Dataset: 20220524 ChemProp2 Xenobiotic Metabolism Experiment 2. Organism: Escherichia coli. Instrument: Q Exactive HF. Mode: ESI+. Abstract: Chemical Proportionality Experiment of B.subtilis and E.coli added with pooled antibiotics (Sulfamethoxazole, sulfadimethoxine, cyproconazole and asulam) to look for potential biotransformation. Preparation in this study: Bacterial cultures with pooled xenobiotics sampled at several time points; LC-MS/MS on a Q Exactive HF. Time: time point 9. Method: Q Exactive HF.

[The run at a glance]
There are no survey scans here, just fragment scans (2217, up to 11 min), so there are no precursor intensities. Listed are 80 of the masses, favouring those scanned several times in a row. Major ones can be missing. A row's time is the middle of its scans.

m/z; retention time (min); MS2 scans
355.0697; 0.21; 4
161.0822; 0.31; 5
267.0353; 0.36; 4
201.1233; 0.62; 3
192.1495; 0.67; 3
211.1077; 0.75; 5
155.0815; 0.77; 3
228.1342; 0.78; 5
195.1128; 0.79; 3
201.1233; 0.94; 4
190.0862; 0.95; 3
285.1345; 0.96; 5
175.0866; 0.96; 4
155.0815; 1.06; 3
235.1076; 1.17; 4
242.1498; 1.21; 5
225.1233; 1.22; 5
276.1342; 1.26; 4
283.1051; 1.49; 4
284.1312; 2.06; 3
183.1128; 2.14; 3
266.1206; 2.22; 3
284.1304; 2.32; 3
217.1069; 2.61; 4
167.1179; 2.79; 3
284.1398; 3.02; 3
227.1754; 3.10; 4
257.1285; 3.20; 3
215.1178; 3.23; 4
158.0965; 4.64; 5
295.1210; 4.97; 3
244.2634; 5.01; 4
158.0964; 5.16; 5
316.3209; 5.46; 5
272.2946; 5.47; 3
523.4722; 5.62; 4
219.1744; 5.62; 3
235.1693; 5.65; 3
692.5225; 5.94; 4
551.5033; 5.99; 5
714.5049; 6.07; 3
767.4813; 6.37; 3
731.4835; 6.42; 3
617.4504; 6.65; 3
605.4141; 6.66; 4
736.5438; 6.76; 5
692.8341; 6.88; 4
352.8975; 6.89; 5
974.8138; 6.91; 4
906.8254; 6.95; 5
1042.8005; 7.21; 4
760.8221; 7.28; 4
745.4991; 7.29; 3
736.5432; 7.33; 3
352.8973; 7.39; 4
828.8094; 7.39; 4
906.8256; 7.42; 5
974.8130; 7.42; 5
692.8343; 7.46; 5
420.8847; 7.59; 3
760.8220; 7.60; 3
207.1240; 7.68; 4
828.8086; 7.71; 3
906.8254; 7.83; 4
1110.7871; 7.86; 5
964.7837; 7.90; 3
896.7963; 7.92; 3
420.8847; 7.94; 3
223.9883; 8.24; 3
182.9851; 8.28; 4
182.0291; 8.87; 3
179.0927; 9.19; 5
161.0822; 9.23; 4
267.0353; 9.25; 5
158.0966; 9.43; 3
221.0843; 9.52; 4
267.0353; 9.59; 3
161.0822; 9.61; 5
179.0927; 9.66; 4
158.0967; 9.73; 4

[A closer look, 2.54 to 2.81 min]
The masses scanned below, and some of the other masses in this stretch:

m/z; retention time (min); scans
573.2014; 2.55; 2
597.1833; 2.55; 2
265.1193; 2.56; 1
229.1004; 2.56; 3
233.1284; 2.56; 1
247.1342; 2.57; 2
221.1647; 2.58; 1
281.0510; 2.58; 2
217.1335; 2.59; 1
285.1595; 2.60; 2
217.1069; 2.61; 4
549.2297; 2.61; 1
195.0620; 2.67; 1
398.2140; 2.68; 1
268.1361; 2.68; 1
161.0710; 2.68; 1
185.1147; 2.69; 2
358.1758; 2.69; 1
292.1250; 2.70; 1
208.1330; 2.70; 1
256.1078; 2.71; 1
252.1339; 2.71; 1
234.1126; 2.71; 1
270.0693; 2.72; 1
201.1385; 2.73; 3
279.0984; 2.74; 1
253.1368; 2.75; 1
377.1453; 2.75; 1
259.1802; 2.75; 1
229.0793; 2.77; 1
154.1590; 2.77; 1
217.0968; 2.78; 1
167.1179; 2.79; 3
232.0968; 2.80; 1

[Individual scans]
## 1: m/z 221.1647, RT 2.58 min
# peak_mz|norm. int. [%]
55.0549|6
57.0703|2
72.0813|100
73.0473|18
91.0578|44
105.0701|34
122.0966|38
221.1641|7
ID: [M+H]+ of C13H20N2O, probably 2-amino-3-methyl-N-(2-phenylethyl)butanamide, CC(C)C(N)C(=O)NCCc1ccccc1. Confidence 0.72. Class: Carboxylic acids and derivatives.
Structure candidates for C13H20N2O [M+H]+, most likely first: 2-amino-3-methyl-N-(2-phenylethyl)butanamide, CC(C)C(N)C(=O)NCCc1ccccc1 (0.72); none of these (0.28)
Assigned peaks: 55.0549 = C4H7+ (loss of C9H14N2O); 72.0813 = C4H10N+ valine immonium; 105.0701 = C8H9+ (*CCc1ccccc1); 122.0966 = C8H12N+ (*NCCc1ccccc1); 221.1641 = C13H21N2O+ precursor

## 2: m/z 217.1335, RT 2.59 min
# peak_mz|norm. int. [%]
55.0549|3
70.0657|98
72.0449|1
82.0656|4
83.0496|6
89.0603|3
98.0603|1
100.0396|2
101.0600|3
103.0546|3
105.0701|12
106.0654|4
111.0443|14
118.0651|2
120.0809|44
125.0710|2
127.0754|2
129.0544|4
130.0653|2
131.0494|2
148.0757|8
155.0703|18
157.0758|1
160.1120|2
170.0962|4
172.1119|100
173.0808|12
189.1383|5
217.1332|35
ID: Ion C13H17N2O+, likely [M+H]+ of C13H16N2O; structure open. Confidence 0.76.
Assigned peaks: 70.0657 = C4H8N+ (loss of C9H9NO); 82.0656 = C5H8N+ (loss of C8H9NO); 83.0496 = C5H7O+ (loss of C8H10N2); 105.0701 = C8H9+ (loss of C5H8N2O); 120.0809 = C8H10N+ (loss of C5H7NO); 148.0757 = C9H10NO+ (loss of C4H7N); 172.1119 = C12H14N+ (loss of CH3NO); 189.1383 = C12H17N2+ (loss of CO); 217.1332 = C13H17N2O+ precursor

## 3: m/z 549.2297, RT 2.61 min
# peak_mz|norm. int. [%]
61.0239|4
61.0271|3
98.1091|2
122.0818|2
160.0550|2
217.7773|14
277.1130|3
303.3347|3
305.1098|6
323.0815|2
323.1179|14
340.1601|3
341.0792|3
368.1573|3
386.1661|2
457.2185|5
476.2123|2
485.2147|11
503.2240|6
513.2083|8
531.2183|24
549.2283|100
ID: Neutral losses: 2 H2O to 513.2083, CH2O2 to 503.2240, CH2O2 + H2O to 485.2147. Low-mass fragments fit 122.0818 C4H12NO3+. No confident formula. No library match.

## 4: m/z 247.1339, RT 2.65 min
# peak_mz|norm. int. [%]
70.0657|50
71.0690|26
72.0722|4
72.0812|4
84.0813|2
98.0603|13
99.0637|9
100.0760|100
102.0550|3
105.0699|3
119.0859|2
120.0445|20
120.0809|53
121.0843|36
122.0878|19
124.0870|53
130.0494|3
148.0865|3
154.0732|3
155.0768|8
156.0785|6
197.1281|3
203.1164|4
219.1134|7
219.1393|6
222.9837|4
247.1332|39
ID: Low-mass fragments fit 124.0870 C6H10N3+, 100.0760 C5H10NO+, 98.0603 C5H8NO+, 70.0657 C4H8N+. No confident formula. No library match.

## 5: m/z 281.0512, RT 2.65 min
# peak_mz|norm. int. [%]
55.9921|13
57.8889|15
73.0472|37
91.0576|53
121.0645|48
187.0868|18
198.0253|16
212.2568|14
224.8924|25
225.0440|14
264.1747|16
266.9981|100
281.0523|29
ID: Likely siloxane background ion. A better scan would help confirm this. Confidence 0.93.

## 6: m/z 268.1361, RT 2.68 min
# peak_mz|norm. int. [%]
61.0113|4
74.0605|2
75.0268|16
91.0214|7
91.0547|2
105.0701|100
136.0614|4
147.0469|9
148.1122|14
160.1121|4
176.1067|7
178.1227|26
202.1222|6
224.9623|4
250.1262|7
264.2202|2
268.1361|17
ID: Ion formula probably C14H22NO2S+. Confidence 0.51.
Assigned peaks: 75.0268 = C3H7S+ (loss of C11H15NO2); 91.0214 = C3H7OS+ (loss of C11H15NO); 105.0701 = C8H9+ (loss of C6H13NO2S); 147.0469 = C6H11O2S+ (loss of C8H11N); 148.1122 = C10H14N+ (loss of C4H8O2S); 176.1067 = C11H14NO+ (loss of C3H8OS); 178.1227 = C11H16NO+ (loss of C3H6OS); 202.1222 = C13H16NO+; 250.1262 = C14H20NOS+ (loss of H2O); 268.1361 = C14H22NO2S+ precursor

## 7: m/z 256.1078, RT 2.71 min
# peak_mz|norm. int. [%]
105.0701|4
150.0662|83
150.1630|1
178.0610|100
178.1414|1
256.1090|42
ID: Ion C14H14N3O2+, likely [M+H]+ of C14H13N3O2; structure open. A better scan would help confirm this. Confidence 0.76.
Structure candidates for C14H13N3O2 [M+H]+, most likely first: Cc1c(O)n2ncc(Cc3ccccc3)c2[nH]c1=O (0.17); none of these (0.83)
Assigned peaks: 150.0662 = C7H8N3O+ (loss of C7H6O); 178.0610 = C8H8N3O2+ (loss of C6H6); 256.1090 = C14H14N3O2+ precursor

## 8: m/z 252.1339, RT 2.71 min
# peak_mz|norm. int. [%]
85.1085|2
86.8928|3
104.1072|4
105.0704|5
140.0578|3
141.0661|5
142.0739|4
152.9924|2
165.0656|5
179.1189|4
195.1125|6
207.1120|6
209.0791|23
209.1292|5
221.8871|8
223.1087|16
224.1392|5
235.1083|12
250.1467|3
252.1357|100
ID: Ion C12H18N3O3+, likely [M+H]+ of C12H17N3O3; structure open. Confidence 0.85.
Assigned peaks: 104.1072 = C5H14NO+ (loss of C7H4N2O2); 105.0704 = C8H9+ (loss of C4H9N3O3); 140.0578 = C6H8N2O2+•; 141.0661 = C6H9N2O2+ (loss of C6H9NO); 165.0656 = C8H9N2O2+ (loss of C4H9NO); 179.1189 = C10H15N2O+ (loss of C2H3NO2); 195.1125 = C10H15N2O2+ (loss of C2H3NO); 209.0791 = C9H11N3O3+•; 209.1292 = C11H17N2O2+ (loss of HNCO); 223.1087 = C11H15N2O3+ (loss of CH3N); 224.1392 = C11H18N3O2+ (loss of CO); 235.1083 = C12H15N2O3+ (loss of NH3); 252.1357 = C12H18N3O3+ precursor

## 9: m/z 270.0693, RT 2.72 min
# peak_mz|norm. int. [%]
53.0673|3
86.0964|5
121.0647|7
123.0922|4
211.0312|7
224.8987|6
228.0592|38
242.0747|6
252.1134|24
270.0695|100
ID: Neutral losses: CO to 242.0747, C2H2O to 228.0592. No confident formula. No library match.

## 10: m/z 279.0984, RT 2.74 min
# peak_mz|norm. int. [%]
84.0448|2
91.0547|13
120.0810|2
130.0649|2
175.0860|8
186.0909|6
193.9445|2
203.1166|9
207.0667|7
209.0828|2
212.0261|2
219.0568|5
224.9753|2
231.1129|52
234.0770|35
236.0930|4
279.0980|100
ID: Neutral losses: CH3NO to 234.0770. Low-mass fragments fit 91.0547 C7H7+. No confident formula. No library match.

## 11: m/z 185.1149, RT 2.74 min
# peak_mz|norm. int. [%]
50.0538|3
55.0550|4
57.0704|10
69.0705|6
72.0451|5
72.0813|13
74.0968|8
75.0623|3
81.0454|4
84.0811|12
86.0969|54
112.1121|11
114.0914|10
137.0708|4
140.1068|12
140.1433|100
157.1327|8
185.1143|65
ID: Low-mass fragments fit 140.1068 C8H14NO+, 114.0914 C6H12NO+, 112.1121 C7H14N+, 74.0968 C4H12N+, 57.0704 C4H9+. No confident formula. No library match.

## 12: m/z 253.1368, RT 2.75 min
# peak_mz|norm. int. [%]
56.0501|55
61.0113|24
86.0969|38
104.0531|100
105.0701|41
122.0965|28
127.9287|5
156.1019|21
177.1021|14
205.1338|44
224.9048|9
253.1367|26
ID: Ion C13H21N2OS+, likely [M+H]+ of C13H20N2OS; structure open. Confidence 0.90. Class: Carboxylic acids and derivatives.
Structure candidates for C13H20N2OS [M+H]+, most likely first: 2-amino-4-methylsulfanyl-N-(2-phenylethyl)butanamide, CSCCC(N)C(=O)NCCc1ccccc1 (0.28); 2-amino-N-(2,6-dimethylphenyl)-4-methylsulfanylbutanamide, CSCCC(N)C(=O)Nc1c(C)cccc1C (0.10); 2-amino-N-(4-ethylphenyl)-4-methylsulfanylbutanamide, CCc1ccc(NC(=O)C(N)CCSC)cc1 (0.07); 2-amino-N-(3,5-dimethylphenyl)-4-methylsulfanylbutanamide, CSCCC(N)C(=O)Nc1cc(C)cc(C)c1 (0.04); 2-amino-N-(2,3-dimethylphenyl)-4-methylsulfanylbutanamide, CSCCC(N)C(=O)Nc1cccc(C)c1C (0.03); none of these (0.48)
Assigned peaks: 56.0501 = C3H6N+ (loss of C10H15NOS); 61.0113 = C2H5S+ (loss of C11H16N2O); 86.0969 = C5H12N+ (loss of C8H9NOS); 104.0531 = C4H10NS+ (loss of C9H11NO); 105.0701 = C8H9+ (loss of C5H12N2OS); 122.0965 = C8H12N+ (loss of C5H9NOS); 177.1021 = C10H13N2O+ (loss of C3H8S); 205.1338 = C12H17N2O+ (loss of CH4S); 253.1367 = C13H21N2OS+ precursor

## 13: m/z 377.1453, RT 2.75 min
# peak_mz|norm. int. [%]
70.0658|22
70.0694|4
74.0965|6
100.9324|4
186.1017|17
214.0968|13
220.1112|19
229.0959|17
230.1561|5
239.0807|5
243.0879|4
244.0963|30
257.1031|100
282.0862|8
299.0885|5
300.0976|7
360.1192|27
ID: [M+H]+ of C17H20N4O6, probably Riboflavin, Cc1cc2nc3c(=O)[nH]c(=O)nc-3n(CC(O)C(O)C(O)CO)c2cc1C. Confidence 0.79.
Structure candidates for C17H20N4O6 [M+H]+, most likely first: Riboflavin, Cc1cc2nc3c(=O)[nH]c(=O)nc-3n(CC(O)C(O)C(O)CO)c2cc1C (0.79); none of these (0.21)
Assigned peaks: 70.0658 = C4H8N+; 74.0965 = C4H12N+; 214.0968 = C12H12N3O+ (loss of C5H9NO5); 243.0879 = C12H11N4O2+ (*n1c2nc(=O)[nH]c(=O)c-2nc2cc(C)c(C)cc21); 244.0963 = C14H14NO3+ (loss of C3H7N3O3); 300.0976 = C15H14N3O4+ (loss of C2H7NO2); 360.1192 = C17H18N3O6+ (loss of NH3)

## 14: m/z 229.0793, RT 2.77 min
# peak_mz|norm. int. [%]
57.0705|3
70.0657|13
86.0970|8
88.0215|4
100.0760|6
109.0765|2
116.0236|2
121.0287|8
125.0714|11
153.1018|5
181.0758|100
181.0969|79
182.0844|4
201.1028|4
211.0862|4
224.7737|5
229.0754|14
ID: Neutral losses: CH4S to 181.0758. Low-mass fragments fit 100.0760 C5H10NO+. No confident formula. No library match.

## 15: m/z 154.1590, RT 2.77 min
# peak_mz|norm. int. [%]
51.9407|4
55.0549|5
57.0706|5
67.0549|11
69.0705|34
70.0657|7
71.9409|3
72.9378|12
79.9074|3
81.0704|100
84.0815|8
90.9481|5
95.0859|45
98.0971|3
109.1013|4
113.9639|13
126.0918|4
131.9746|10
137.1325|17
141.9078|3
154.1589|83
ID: The ion is C10H20N+. Confidence 1.00.
Assigned peaks: 55.0549 = C4H7+ (loss of C6H13N); 57.0706 = C4H9+ (loss of C6H11N); 67.0549 = C5H7+ (loss of C5H13N); 69.0705 = C5H9+ (loss of C5H11N); 70.0657 = C4H8N+ (loss of C6H12); 81.0704 = C6H9+ (loss of C4H11N); 84.0815 = C5H10N+ (loss of C5H10); 95.0859 = C7H11+ (loss of C3H9N); 137.1325 = C10H17+ (loss of NH3); 154.1589 = C10H20N+ precursor

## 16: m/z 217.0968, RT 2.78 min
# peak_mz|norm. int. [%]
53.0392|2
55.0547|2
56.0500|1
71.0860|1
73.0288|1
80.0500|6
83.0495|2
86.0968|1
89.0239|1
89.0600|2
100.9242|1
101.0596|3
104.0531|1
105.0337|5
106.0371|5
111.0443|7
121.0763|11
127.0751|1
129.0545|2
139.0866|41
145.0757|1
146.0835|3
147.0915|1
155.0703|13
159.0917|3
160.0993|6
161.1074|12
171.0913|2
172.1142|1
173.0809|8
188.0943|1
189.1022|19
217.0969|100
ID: Ion C12H13N2O2+, likely [M+H]+ of C12H12N2O2; structure open. Confidence 0.94.
Assigned peaks: 55.0547 = C4H7+ (loss of C8H6N2O2); 80.0500 = C5H6N+ (loss of C7H7NO2); 83.0495 = C5H7O+ (loss of C7H6N2O); 101.0596 = C5H9O2+ (loss of C7H4N2); 105.0337 = C7H5O+ (loss of C5H8N2O); 111.0443 = C6H7O2+ (loss of C6H6N2); 121.0763 = C7H9N2+ (loss of C5H4O2); 159.0917 = C10H11N2+ (loss of C2H2O2); 160.0993 = C10H12N2+•; 161.1074 = C10H13N2+ (loss of C2O2); 171.0913 = C11H11N2+ (loss of CH2O2); 189.1022 = C11H13N2O+ (loss of CO); 217.0969 = C12H13N2O2+ precursor

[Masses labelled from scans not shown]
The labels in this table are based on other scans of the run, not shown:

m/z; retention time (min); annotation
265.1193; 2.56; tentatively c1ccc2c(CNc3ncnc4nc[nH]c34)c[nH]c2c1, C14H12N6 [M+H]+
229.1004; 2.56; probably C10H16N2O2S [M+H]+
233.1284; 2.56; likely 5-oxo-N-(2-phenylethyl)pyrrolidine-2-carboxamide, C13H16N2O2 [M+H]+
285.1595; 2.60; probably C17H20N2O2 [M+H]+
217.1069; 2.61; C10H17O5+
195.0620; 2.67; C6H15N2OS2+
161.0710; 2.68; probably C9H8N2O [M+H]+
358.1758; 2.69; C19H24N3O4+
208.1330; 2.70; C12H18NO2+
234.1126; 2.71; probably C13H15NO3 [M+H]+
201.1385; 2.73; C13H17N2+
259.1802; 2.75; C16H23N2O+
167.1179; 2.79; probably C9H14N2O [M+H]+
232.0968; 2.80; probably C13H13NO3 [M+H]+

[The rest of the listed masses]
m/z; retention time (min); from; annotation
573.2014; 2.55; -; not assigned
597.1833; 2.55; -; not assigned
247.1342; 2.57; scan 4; not assigned
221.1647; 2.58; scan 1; likely 2-amino-3-methyl-N-(2-phenylethyl)butanamide, C13H20N2O [M+H]+
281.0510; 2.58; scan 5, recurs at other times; probably a siloxane background ion (perhaps background, or a peak's tail)
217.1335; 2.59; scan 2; probably C13H16N2O [M+H]+
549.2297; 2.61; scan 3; not assigned
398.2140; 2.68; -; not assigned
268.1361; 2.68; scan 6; tentatively C14H22NO2S+
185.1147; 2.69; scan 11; not assigned
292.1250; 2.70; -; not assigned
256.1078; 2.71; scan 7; probably C14H13N3O2 [M+H]+
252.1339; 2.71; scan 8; probably C12H17N3O3 [M+H]+
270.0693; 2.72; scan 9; not assigned
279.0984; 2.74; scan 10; not assigned
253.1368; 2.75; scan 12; probably C13H20N2OS [M+H]+
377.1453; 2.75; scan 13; likely Riboflavin, C17H20N4O6 [M+H]+
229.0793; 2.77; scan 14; not assigned
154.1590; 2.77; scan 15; C10H20N+
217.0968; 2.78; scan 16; probably C12H12N2O2 [M+H]+